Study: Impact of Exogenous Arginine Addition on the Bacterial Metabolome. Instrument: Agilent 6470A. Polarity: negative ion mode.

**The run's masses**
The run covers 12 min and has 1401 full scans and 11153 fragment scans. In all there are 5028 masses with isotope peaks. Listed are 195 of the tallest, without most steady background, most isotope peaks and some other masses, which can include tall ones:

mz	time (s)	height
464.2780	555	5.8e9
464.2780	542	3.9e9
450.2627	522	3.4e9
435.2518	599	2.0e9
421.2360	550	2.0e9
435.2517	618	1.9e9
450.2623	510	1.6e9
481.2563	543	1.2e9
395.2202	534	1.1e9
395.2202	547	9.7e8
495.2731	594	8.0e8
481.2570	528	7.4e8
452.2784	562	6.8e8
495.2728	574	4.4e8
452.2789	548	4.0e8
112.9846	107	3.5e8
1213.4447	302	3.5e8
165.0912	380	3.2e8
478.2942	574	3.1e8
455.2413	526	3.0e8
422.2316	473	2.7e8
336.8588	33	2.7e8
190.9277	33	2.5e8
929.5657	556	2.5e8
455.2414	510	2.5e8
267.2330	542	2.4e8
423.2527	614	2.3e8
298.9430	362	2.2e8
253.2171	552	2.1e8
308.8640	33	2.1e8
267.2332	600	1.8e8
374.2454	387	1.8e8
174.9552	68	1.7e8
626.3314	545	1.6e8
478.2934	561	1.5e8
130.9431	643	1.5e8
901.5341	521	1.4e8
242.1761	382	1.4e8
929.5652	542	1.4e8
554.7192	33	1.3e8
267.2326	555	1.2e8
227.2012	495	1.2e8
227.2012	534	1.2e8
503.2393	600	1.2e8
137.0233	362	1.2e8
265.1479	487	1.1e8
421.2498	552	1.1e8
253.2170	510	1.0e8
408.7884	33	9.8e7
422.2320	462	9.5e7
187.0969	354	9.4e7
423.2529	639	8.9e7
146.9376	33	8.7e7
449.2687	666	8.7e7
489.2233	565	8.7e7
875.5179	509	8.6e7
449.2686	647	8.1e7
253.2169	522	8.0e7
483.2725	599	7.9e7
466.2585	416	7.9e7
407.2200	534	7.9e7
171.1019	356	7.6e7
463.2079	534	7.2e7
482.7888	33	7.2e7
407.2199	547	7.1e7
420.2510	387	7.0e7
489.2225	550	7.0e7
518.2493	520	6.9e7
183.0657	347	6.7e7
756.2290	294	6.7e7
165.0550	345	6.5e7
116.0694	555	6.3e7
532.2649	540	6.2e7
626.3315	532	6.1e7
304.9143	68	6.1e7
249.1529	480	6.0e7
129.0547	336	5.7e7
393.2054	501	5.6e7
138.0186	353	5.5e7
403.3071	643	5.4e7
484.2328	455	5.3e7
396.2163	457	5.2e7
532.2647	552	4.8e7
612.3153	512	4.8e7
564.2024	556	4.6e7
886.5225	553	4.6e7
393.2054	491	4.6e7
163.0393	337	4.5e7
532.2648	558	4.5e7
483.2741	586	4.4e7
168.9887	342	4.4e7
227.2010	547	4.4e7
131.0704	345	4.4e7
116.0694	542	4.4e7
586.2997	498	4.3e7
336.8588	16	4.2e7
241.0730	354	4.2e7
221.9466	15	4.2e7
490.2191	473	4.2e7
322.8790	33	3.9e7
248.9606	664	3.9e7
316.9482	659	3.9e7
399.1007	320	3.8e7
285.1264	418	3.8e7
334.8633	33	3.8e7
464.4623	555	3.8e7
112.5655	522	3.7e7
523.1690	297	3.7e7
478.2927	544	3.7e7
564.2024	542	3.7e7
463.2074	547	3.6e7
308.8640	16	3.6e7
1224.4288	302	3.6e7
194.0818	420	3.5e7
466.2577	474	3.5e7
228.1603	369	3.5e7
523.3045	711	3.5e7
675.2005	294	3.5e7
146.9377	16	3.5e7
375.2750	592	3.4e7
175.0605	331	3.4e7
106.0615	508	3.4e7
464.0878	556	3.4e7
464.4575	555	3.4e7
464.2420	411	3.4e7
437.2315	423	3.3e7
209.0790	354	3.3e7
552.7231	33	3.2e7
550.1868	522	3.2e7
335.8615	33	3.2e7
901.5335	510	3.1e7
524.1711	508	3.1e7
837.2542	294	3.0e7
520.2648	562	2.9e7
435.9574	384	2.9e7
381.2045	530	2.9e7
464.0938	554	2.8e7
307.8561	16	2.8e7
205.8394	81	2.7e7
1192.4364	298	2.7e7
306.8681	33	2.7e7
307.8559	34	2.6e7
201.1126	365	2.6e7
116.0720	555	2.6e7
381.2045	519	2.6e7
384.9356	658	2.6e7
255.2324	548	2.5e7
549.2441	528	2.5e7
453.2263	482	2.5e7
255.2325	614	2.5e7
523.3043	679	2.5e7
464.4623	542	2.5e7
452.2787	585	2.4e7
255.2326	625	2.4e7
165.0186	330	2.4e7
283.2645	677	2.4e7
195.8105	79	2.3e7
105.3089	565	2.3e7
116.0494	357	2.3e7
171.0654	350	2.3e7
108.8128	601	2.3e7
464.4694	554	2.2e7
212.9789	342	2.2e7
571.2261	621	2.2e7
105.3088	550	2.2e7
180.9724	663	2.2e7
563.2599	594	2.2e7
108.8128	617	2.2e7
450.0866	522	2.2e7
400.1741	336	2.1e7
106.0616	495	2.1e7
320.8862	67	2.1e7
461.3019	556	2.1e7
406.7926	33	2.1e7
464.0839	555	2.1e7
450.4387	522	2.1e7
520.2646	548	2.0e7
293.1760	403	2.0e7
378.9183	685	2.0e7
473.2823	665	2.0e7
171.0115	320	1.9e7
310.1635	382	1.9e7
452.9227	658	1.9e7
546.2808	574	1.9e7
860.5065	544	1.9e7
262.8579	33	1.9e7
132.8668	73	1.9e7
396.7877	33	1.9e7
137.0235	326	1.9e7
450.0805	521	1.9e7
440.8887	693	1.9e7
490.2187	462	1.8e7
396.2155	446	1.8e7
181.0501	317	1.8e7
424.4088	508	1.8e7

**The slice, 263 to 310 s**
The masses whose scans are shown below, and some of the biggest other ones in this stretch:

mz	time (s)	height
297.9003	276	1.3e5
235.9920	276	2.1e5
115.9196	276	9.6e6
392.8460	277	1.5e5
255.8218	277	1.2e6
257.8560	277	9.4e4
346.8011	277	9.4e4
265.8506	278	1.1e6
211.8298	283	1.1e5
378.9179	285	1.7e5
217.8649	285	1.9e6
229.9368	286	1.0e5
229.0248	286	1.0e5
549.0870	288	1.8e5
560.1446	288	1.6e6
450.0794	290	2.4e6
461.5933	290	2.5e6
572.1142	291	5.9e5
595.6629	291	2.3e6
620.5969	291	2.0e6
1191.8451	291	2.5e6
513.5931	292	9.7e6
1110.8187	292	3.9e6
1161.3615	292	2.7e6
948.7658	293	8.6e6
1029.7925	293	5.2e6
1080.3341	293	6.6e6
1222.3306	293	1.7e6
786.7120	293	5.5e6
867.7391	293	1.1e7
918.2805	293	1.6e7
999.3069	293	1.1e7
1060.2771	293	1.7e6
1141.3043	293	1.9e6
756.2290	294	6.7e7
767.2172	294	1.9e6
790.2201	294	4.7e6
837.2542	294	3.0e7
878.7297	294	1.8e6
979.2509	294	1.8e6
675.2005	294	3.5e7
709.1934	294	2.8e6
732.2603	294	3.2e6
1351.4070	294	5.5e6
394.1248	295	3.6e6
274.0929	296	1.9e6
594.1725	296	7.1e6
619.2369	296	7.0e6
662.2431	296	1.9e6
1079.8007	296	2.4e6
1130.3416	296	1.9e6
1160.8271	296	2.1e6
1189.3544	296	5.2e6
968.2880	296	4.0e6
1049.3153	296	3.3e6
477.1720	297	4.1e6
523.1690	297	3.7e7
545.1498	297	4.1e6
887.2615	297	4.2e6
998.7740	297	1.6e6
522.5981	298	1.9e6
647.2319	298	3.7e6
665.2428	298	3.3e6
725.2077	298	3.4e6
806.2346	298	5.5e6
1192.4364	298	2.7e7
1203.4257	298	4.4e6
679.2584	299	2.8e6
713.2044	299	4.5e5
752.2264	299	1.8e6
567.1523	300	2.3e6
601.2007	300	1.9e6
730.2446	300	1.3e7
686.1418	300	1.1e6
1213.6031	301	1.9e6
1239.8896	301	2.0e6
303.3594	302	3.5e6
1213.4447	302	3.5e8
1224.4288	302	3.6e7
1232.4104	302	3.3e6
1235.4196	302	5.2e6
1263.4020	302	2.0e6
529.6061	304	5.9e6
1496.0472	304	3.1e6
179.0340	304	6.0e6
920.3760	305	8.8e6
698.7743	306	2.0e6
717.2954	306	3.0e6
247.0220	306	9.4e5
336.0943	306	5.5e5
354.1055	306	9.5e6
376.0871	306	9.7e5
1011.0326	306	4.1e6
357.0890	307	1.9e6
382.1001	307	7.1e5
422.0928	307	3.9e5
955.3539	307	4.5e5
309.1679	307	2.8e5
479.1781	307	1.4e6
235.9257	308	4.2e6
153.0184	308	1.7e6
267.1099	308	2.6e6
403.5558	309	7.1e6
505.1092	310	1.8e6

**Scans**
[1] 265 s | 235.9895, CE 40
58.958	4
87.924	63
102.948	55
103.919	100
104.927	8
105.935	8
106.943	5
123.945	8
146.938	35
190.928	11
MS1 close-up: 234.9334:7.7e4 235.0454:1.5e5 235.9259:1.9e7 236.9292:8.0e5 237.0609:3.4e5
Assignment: Reads as inorganic or metal-containing ion. The spectrum may be mixed.

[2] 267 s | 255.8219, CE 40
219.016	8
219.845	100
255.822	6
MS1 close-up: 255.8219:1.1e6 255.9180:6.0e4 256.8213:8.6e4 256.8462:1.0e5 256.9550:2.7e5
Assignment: Reads as inorganic or metal-containing ion.

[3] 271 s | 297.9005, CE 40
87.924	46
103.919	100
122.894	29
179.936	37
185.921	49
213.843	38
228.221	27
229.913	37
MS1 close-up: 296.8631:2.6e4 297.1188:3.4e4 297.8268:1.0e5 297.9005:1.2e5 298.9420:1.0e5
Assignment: Reads as inorganic or metal-containing ion. The spectrum may be mixed.

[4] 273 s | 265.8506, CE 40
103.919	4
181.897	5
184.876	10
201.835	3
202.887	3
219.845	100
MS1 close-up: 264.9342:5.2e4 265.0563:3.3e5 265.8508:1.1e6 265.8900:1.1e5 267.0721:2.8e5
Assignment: Reads as inorganic or metal-containing ion.

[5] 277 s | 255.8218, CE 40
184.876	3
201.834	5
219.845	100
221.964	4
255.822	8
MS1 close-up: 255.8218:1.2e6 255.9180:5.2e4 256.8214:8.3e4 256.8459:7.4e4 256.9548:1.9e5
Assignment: Reads as inorganic or metal-containing ion.

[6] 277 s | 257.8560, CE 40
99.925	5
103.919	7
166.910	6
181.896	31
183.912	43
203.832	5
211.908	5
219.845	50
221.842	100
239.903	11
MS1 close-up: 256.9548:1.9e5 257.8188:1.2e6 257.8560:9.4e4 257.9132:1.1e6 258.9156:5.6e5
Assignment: Reads as inorganic or metal-containing ion. The spectrum may be mixed.

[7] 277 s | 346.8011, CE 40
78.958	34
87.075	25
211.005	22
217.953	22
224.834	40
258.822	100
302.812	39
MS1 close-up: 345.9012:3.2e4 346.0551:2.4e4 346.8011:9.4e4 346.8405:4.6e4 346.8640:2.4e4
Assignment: Reads as inorganic or metal-containing ion. The spectrum may be mixed.

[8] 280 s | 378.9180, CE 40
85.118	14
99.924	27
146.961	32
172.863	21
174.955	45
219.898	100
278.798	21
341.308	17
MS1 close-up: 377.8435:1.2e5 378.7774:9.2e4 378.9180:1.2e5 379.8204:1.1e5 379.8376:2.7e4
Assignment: Reads as inorganic or metal-containing ion.

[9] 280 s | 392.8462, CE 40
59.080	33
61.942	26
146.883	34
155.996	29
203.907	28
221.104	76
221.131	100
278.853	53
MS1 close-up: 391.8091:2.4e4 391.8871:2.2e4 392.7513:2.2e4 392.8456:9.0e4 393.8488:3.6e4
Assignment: Reads as inorganic or metal-containing ion. A better scan would help confirm this.

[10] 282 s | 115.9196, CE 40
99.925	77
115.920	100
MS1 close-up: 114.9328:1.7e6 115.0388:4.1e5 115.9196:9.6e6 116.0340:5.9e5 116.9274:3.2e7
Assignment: Reads as inorganic or metal-containing ion. A better scan would help confirm this.

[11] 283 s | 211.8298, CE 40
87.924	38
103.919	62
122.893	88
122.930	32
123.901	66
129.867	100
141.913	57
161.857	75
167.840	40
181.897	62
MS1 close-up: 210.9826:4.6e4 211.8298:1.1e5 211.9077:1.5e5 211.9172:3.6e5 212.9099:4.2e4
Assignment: Reads as inorganic or metal-containing ion. The spectrum may be mixed.

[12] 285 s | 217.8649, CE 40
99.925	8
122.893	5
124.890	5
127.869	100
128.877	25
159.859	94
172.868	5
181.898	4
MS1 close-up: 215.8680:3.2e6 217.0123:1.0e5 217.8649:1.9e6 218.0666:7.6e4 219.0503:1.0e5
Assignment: Reads as inorganic or metal-containing ion.

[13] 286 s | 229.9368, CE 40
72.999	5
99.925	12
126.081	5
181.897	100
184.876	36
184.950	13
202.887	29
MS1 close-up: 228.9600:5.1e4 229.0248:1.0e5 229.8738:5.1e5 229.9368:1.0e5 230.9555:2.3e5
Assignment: Reads as inorganic or metal-containing ion. The spectrum may be mixed.

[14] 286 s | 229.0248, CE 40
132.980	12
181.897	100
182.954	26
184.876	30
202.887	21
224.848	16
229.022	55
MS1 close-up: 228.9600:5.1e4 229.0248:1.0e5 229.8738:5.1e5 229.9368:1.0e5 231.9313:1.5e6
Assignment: Reads as inorganic or metal-containing ion. The spectrum may be mixed.

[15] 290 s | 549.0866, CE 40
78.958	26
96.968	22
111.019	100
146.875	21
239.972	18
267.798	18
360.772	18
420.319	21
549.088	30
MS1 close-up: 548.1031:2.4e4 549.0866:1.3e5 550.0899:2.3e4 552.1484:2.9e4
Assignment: Ion formula probably C18H22N4O14P-.
Peak formulas, by exact mass: 549.088 = C18H22N4O14P- (precursor); 111.019 = C4H3N2O2-; 96.968 = H2O4P-; 78.958 = O3P-

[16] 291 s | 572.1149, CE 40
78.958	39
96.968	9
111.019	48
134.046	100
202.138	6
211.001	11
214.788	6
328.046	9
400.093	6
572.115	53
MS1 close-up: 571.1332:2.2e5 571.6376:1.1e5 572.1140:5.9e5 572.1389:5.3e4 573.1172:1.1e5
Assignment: Likely formula C19H24N7O12P ([M-H]-, ion C19H23N7O12P-).
Peak formulas, by exact mass: 572.115 = C19H23N7O12P- (precursor); 111.019 = C4H3N2O2-; 96.968 = H2O4P-; 78.958 = O3P-
Possible structures for C19H24N7O12P [M-H]- (probability): Nc1ncnc2c1ncn2C1OC(CO)C(OP(=O)(O)OCC2OC(n3ccc(=O)[nH]c3=O)C(O)C2O)C1O (48%); Uridylyladenosine, Nc1ncnc2c1ncn2C1OC(COP(=O)(O)OC2C(CO)OC(n3ccc(=O)[nH]c3=O)C2O)C(O)C1O (15%); Nc1ncnc2c1ncn2C1OC(CO)C(O)C1OP(=O)(O)OCC1OC(n2ccc(=O)[nH]c2=O)C(O)C1O (7%); Nc1ncnc2c1ncn2C1OC(COP(=O)(O)OC2C(O)C(CO)OC2n2ccc(O)nc2=O)C(O)C1O (5%); other (25%)

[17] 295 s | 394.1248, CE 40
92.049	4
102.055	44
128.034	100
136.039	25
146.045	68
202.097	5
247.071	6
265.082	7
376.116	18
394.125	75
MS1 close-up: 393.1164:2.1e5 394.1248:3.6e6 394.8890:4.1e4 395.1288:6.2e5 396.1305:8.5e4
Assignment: Likely formula C17H21N3O8 ([M-H]-, ion C17H20N3O8-).
Peak formulas, by exact mass: 394.125 = C17H20N3O8- (precursor); 376.116 = C17H18N3O7- loss of H2O; 265.082 = C12H13N2O5- loss of C5H7NO3; 247.071 = C12H11N2O4- loss of C5H9NO4; 202.097 = C11H12N3O- loss of C6H8O7; 146.045 = C5H8NO4-; 136.039 = C7H6NO2-; 128.034 = C5H6NO3-; 102.055 = C4H8NO2-
Possible structures for C17H21N3O8 [M-H]- (probability): Nc1ccc(C(=O)NC(CCC(=O)O)C(=O)NC(CCC(=O)O)C(=O)O)cc1 (8%); Nc1ccc(C(=O)NC(CCC(=O)NC(CCC(=O)O)C(=O)O)C(=O)O)cc1 (in silico) (7%); other (85%)

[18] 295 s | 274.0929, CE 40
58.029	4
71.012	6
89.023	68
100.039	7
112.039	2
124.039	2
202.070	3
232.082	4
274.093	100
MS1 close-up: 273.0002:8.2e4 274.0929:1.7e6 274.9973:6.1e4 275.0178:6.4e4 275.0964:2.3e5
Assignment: The ion is C11H16NO7-.
Peak formulas, by exact mass: 274.093 = C11H16NO7- (precursor); 232.082 = C9H14NO6- loss of C2H2O; 202.070 = C8H12NO5- loss of C3H4O2; 100.039 = C4H6NO2- loss of C7H10O5; 89.023 = C3H5O3- loss of C8H11NO4; 71.012 = C3H3O2-; 58.029 = C2H4NO-

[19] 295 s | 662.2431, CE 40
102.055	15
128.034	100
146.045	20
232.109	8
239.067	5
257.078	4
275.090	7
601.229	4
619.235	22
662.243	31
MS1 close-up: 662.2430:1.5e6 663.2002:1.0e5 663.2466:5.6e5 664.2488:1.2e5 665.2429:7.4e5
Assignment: Precursor loses HNCO to 619.235.

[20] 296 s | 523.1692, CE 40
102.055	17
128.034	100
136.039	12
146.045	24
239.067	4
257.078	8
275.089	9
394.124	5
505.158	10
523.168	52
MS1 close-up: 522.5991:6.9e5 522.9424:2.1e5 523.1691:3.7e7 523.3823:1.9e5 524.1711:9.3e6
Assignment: Likely formula C22H28N4O11 ([M-H]-, ion C22H27N4O11-).
Peak formulas, by exact mass: 523.168 = C22H27N4O11- (precursor); 505.158 = C22H25N4O10- loss of H2O; 394.124 = C17H20N3O8- loss of C5H7NO3; 275.089 = C10H15N2O7-; 257.078 = C10H13N2O6-; 239.067 = C10H11N2O5-; 146.045 = C5H8NO4-; 136.039 = C7H6NO2-; 128.034 = C5H6NO3-; 102.055 = C4H8NO2-
Possible structures for C22H28N4O11 [M-H]- (probability): Nc1ccc(C(=O)NC(CCC(=O)NC(CCC(=O)NC(CCC(=O)O)C(=O)O)C(=O)O)C(=O)O)cc1 (49%); Nc1ccc(C(=O)NC(CCC(=O)O)C(=O)NC(CCC(=O)O)C(=O)NC(CCC(=O)O)C(=O)O)cc1 (3%); other (48%)

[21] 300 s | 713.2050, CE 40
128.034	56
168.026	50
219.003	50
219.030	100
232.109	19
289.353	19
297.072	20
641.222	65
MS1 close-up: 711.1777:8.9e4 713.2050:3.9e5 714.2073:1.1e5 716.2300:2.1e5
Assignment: Ranked ion formulas (unconfirmed): C30H37N2O18- 0.30.

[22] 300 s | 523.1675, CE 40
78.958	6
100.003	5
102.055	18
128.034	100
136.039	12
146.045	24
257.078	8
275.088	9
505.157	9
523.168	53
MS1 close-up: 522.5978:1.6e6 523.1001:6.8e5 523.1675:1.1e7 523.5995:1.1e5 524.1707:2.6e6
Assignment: Likely formula C22H28N4O11 ([M-H]-, ion C22H27N4O11-).
Peak formulas, by exact mass: 523.168 = C22H27N4O11- (precursor); 505.157 = C22H25N4O10- loss of H2O; 257.078 = C10H13N2O6-; 146.045 = C5H8NO4-; 136.039 = C7H6NO2-; 128.034 = C5H6NO3-; 102.055 = C4H8NO2-; 100.003 = C3H2NO3-
Possible structures for C22H28N4O11 [M-H]- (probability): Nc1ccc(C(=O)NC(CCC(=O)NC(CCC(=O)NC(CCC(=O)O)C(=O)O)C(=O)O)C(=O)O)cc1 (49%); Nc1ccc(C(=O)NC(CCC(=O)O)C(=O)NC(CCC(=O)O)C(=O)NC(CCC(=O)O)C(=O)O)cc1 (3%); other (48%)

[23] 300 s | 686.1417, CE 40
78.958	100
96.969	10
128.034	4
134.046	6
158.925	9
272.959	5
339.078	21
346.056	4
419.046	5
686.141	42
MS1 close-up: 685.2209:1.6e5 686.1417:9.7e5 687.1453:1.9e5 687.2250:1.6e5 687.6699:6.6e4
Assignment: [M-H]- of C21H35N7O13P2S: 3'-Dephosphocoenzyme A, CC(C)(COP(=O)(O)OP(=O)(O)OCC1OC(n2cnc3c(N)ncnc32)C(O)C1O)C(O)C(=O)NCCC(=O)NCCS.
Peak formulas, by exact mass: 686.141 = C21H34N7O13P2S- (precursor); 128.034 = C5H6NO3-; 96.969 = H2O4P- dihydrogen phosphate; 78.958 = O3P- metaphosphate
Possible structures for C21H35N7O13P2S [M-H]- (probability): 3'-Dephosphocoenzyme A, CC(C)(COP(=O)(O)OP(=O)(O)OCC1OC(n2cnc3c(N)ncnc32)C(O)C1O)C(O)C(=O)NCCC(=O)NCCS (97%); other (3%)

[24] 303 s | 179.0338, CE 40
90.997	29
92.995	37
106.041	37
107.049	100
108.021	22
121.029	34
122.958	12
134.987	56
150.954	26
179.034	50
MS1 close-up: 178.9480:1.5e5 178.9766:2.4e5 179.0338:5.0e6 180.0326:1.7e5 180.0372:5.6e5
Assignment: Likely formula C9H8O4 ([M-H]-, ion C9H7O4-).
Peak formulas, by exact mass: 179.034 = C9H7O4- (precursor); 121.029 = C7H5O2- loss of C2H2O2; 107.049 = C7H7O- loss of C2O3
Possible structures for C9H8O4 [M-H]- (probability): 2-hydroxy-3-(4-hydroxyphenyl)prop-2-enoic acid, O=C(O)C(O)=Cc1ccc(O)cc1 (23%); other (77%)

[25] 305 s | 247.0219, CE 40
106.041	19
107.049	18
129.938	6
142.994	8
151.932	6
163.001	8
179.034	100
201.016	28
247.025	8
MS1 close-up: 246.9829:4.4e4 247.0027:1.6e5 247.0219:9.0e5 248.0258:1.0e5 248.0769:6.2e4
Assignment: Elutes with scan 24, and together they fit one molecule, C9H8O4, as [M-H]- there and [M-H+HCOONa]- here. So this ion is probably C10H8NaO6-.
Peak formulas, by exact mass: 201.016 = C9H6NaO4- loss of CH2O2; 179.034 = C9H7O4- loss of CHNaO2; 163.001 = C6H4NaO4- loss of C4H4O2

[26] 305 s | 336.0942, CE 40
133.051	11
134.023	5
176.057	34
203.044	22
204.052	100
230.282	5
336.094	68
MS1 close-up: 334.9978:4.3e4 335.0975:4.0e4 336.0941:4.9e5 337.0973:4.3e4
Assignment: Likely formula C13H15N5O6 ([M-H]-, ion C13H14N5O6-).
Peak formulas, by exact mass: 336.094 = C13H14N5O6- (precursor); 204.052 = C8H6N5O2- loss of C5H8O4

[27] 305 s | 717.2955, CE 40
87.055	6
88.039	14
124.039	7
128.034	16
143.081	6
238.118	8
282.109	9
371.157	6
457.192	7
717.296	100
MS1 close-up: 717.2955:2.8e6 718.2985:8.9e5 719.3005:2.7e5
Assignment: Likely formula C29H46N6O15 ([M-H]-, ion C29H45N6O15-).
Peak formulas, by exact mass: 717.296 = C29H45N6O15- (precursor); 282.109 = C12H16N3O5-; 238.118 = C11H16N3O3-; 128.034 = C5H6NO3-; 88.039 = C3H6NO2-; 87.055 = C3H7N2O-

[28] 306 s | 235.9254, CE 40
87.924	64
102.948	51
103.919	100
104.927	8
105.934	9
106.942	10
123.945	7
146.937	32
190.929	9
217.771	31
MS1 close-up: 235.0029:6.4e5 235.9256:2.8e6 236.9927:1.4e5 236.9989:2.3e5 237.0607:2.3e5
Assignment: Reads as inorganic or metal-containing ion.

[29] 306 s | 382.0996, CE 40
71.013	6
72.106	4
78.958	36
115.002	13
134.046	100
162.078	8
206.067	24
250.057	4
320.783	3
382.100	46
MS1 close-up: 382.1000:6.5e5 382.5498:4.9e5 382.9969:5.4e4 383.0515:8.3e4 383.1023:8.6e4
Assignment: Comes out with scan 26, and the two masses fit one molecule, C13H15N5O6, as [M-H]- there and [M+HCOO]- here. From this scan alone: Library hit: S-N6-succinyladenosine; C14H17N5O8; [M-H]-; O=C(O)CC(Nc1ncnc2c1ncn2C1OC(CO)C(O)C1O)C(=O)O.
Peak formulas, by exact mass: 382.100 = C14H16N5O8- (precursor); 250.057 = C9H8N5O4- (*n1cnc2c(NC(CC(=O)O)C(=O)O)ncnc21); 206.067 = C8H8N5O2- loss of C6H8O6; 115.002 = C4H3O4- (*C(CC(=O)O)C(=O)O); 71.013 = C3H3O2-

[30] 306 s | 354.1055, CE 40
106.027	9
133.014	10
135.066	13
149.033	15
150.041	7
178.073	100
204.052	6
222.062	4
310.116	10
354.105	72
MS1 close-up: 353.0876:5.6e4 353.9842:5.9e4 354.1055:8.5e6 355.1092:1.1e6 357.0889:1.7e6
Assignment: Likely formula C13H17N5O7 ([M-H]-, ion C13H16N5O7-).
Peak formulas, by exact mass: 354.105 = C13H16N5O7- (precursor); 310.116 = C12H16N5O5- loss of CO2; 222.062 = C8H8N5O3- loss of C5H8O4; 178.073 = C7H8N5O- loss of C6H8O6
Possible structures for C13H17N5O7 [M-H]- (probability): CC(Nc1nc(O)c2ncn(C3OC(CO)C(O)C3O)c2n1)C(=O)O (17%); CC(C(=O)O)C12N=CN(C3OC(CO)C(O)C3O)C1=NC(=N)NC2=O (3%); other (80%)

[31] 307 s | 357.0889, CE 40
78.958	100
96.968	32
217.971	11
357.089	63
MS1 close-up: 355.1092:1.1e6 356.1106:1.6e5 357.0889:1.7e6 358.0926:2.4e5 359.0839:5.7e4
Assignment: Ion formula probably C11H22N2O7PS-.
Peak formulas, by exact mass: 357.089 = C11H22N2O7PS- (precursor); 96.968 = H2O4P-; 78.958 = O3P-

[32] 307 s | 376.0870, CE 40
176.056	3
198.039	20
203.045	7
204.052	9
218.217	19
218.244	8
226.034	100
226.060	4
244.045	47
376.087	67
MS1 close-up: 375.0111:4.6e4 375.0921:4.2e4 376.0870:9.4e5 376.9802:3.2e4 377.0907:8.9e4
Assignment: Comes out with scan 30, and the two masses fit one molecule, C13H17N5O7, as [M-H]- there and [M+Na-2H]- here. The ion is then C13H15N5NaO7-.
Peak formulas, by exact mass: 376.087 = C13H15N5NaO7- (precursor); 244.045 = C8H7N5NaO3- loss of C5H8O4

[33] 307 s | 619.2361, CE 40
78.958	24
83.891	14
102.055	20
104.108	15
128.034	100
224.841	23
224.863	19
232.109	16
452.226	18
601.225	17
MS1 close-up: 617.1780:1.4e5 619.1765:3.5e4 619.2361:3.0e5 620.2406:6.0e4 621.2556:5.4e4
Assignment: Precursor loses H2O to 601.225.

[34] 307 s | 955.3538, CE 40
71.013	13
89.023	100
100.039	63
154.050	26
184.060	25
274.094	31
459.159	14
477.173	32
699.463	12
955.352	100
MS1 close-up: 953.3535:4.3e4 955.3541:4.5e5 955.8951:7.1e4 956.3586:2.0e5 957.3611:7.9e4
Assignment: Ion formula probably C38H59N4O24-. This ion alone may not settle the call.
Peak formulas, by exact mass: 955.352 = C38H59N4O24- (precursor); 274.094 = C11H16NO7-; 184.060 = C8H10NO4-; 154.050 = C7H8NO3-; 100.039 = C4H6NO2-; 89.023 = C3H5O3-; 71.013 = C3H3O2-

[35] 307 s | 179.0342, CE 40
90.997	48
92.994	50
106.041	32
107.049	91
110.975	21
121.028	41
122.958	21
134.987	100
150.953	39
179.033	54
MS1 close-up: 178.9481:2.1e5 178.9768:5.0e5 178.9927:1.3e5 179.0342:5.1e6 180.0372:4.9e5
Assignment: Ion formula probably C9H7O4-. May be an in-source fragment.

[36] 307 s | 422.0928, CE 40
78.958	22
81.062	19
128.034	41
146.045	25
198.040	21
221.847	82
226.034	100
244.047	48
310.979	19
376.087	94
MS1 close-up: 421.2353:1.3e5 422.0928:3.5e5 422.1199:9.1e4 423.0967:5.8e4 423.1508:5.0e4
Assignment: Elutes with scan 30, and together they fit one molecule, C13H17N5O7, as [M-H]- there and [M-H+HCOONa]- here. The ion is then C14H17N5NaO9-.
Peak formulas, by exact mass: 376.087 = C13H15N5NaO7- loss of CH2O2; 128.034 = C5H6NO3-

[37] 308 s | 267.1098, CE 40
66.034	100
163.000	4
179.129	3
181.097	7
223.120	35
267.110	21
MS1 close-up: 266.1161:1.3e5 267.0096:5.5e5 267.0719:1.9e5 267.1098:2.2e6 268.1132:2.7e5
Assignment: Likely formula C11H16N4O4 ([M-H]-, ion C11H15N4O4-).
Peak formulas, by exact mass: 267.110 = C11H15N4O4- (precursor); 223.120 = C10H15N4O2- loss of CO2; 181.097 = C9H13N2O2- loss of C2H2N2O2; 66.034 = C4H4N-

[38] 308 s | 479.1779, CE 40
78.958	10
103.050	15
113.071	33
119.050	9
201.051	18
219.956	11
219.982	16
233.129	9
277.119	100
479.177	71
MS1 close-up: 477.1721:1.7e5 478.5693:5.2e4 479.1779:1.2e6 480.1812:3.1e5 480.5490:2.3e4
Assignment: Likely formula C21H28N4O9 ([M-H]-, ion C21H27N4O9-).
Peak formulas, by exact mass: 479.177 = C21H27N4O9- (precursor); 277.119 = C14H17N2O4-; 233.129 = C13H17N2O2-; 219.982 = C4H2N3O8-; 201.051 = C7H9N2O5-; 119.050 = C8H7O-; 113.071 = C5H9N2O-; 103.050 = C3H7N2O2-
Possible structures for C21H28N4O9 [M-H]- (probability): NC(CO)C(=O)NC(CC(=O)O)C(=O)N1CCCC1C(=O)NC(Cc1ccc(O)cc1)C(=O)O (in silico) (17%); other (83%)

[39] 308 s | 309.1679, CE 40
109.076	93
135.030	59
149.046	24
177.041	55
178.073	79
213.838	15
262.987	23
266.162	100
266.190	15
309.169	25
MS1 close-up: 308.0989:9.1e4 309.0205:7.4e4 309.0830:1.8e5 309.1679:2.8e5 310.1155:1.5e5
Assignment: Precursor loses HNCO to 266.162. The spectrum may be mixed.

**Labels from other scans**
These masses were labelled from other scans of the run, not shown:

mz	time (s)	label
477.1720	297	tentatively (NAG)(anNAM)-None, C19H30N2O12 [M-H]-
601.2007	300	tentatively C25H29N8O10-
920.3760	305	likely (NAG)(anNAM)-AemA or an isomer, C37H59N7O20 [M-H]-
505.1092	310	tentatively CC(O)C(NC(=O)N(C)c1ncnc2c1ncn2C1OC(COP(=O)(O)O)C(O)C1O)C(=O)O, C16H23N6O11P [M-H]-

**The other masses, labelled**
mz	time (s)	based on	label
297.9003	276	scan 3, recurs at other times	probably an inorganic or metal-containing ion (perhaps background, or a peak's tail)
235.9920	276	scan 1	probably an inorganic or metal-containing ion
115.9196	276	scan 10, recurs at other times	probably an inorganic or metal-containing ion (perhaps background, or a peak's tail)
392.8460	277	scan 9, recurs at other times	probably an inorganic or metal-containing ion (perhaps background, or a peak's tail)
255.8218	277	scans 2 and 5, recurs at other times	probably an inorganic or metal-containing ion (perhaps background, or a peak's tail)
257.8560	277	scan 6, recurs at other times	probably an inorganic or metal-containing ion (perhaps background, or a peak's tail)
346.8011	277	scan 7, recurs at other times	probably an inorganic or metal-containing ion (perhaps background, or a peak's tail)
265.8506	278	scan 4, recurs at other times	probably an inorganic or metal-containing ion (perhaps background, or a peak's tail)
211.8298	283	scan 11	probably an inorganic or metal-containing ion
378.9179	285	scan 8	probably an inorganic or metal-containing ion
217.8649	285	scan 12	probably an inorganic or metal-containing ion
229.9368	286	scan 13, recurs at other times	probably an inorganic or metal-containing ion (perhaps background, or a peak's tail)
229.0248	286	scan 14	probably an inorganic or metal-containing ion
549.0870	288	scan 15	tentatively C18H22N4O14P-
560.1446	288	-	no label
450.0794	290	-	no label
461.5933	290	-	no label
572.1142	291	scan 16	probably C19H24N7O12P [M-H]-
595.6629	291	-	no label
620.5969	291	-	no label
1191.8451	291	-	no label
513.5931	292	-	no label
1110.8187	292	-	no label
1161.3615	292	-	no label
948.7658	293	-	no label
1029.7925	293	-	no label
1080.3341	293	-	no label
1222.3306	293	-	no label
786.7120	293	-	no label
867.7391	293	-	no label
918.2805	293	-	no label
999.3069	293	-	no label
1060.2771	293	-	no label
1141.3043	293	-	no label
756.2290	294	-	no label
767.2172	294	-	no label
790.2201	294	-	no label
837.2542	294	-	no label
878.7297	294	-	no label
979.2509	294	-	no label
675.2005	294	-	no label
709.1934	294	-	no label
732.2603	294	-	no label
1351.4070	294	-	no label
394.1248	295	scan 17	probably C17H21N3O8 [M-H]-
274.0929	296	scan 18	C11H16NO7-
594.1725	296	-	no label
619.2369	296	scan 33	no label
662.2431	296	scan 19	no label
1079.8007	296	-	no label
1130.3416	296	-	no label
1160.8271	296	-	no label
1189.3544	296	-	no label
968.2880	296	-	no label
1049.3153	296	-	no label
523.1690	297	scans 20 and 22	probably C22H28N4O11 [M-H]-
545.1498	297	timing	probably [M+Na-2H]- of the molecule that gives 523.1690 (C22H28N4O11)
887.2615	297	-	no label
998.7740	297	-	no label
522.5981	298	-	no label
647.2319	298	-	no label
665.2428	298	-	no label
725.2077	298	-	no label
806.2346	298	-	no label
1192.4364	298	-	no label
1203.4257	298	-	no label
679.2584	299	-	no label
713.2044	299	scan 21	no label
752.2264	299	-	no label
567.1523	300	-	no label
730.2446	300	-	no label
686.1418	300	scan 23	3'-Dephosphocoenzyme A, C21H35N7O13P2S [M-H]-
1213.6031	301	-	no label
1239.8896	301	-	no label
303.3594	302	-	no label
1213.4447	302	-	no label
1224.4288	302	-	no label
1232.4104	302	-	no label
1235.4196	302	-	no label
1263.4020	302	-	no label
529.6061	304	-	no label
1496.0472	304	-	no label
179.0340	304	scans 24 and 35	probably C9H8O4 [M-H]-
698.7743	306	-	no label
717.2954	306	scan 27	probably C29H46N6O15 [M-H]-
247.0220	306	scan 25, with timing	probably [M-H+HCOONa]- of the molecule that gives 179.0340 (C9H8O4)
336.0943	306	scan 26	probably C13H15N5O6 [M-H]-
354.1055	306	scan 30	probably C13H17N5O7 [M-H]-
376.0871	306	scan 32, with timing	probably [M+Na-2H]- of the molecule that gives 354.1055 (C13H17N5O7)
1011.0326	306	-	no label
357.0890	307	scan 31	tentatively C11H22N2O7PS-
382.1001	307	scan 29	putatively S-N6-succinyladenosine, C14H17N5O8 [M-H]-
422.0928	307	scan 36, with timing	probably [M-H+HCOONa]- of the molecule that gives 354.1055 (C13H17N5O7)
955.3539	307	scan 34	tentatively C38H59N4O24-
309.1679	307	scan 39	no label
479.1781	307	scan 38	probably C21H28N4O9 [M-H]-
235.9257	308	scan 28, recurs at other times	probably an inorganic or metal-containing ion (perhaps background, or a peak's tail)
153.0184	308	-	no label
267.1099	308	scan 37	probably C11H16N4O4 [M-H]-
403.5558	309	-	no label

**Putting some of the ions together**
- At 297 s, 2 masses probably come from one molecule, C22H28N4O11: 523.1690 [M-H]- and 545.1498 [M+Na-2H]-.
- At 304 s, 2 masses probably come from one molecule, C9H8O4: 179.0340 [M-H]- and 247.0220 [M-H+HCOONa]-.
- At 306 s, 3 masses probably come from one molecule, C13H17N5O7: 354.1055 [M-H]-, 376.0871 [M+Na-2H]- and 422.0928 [M-H+HCOONa]-.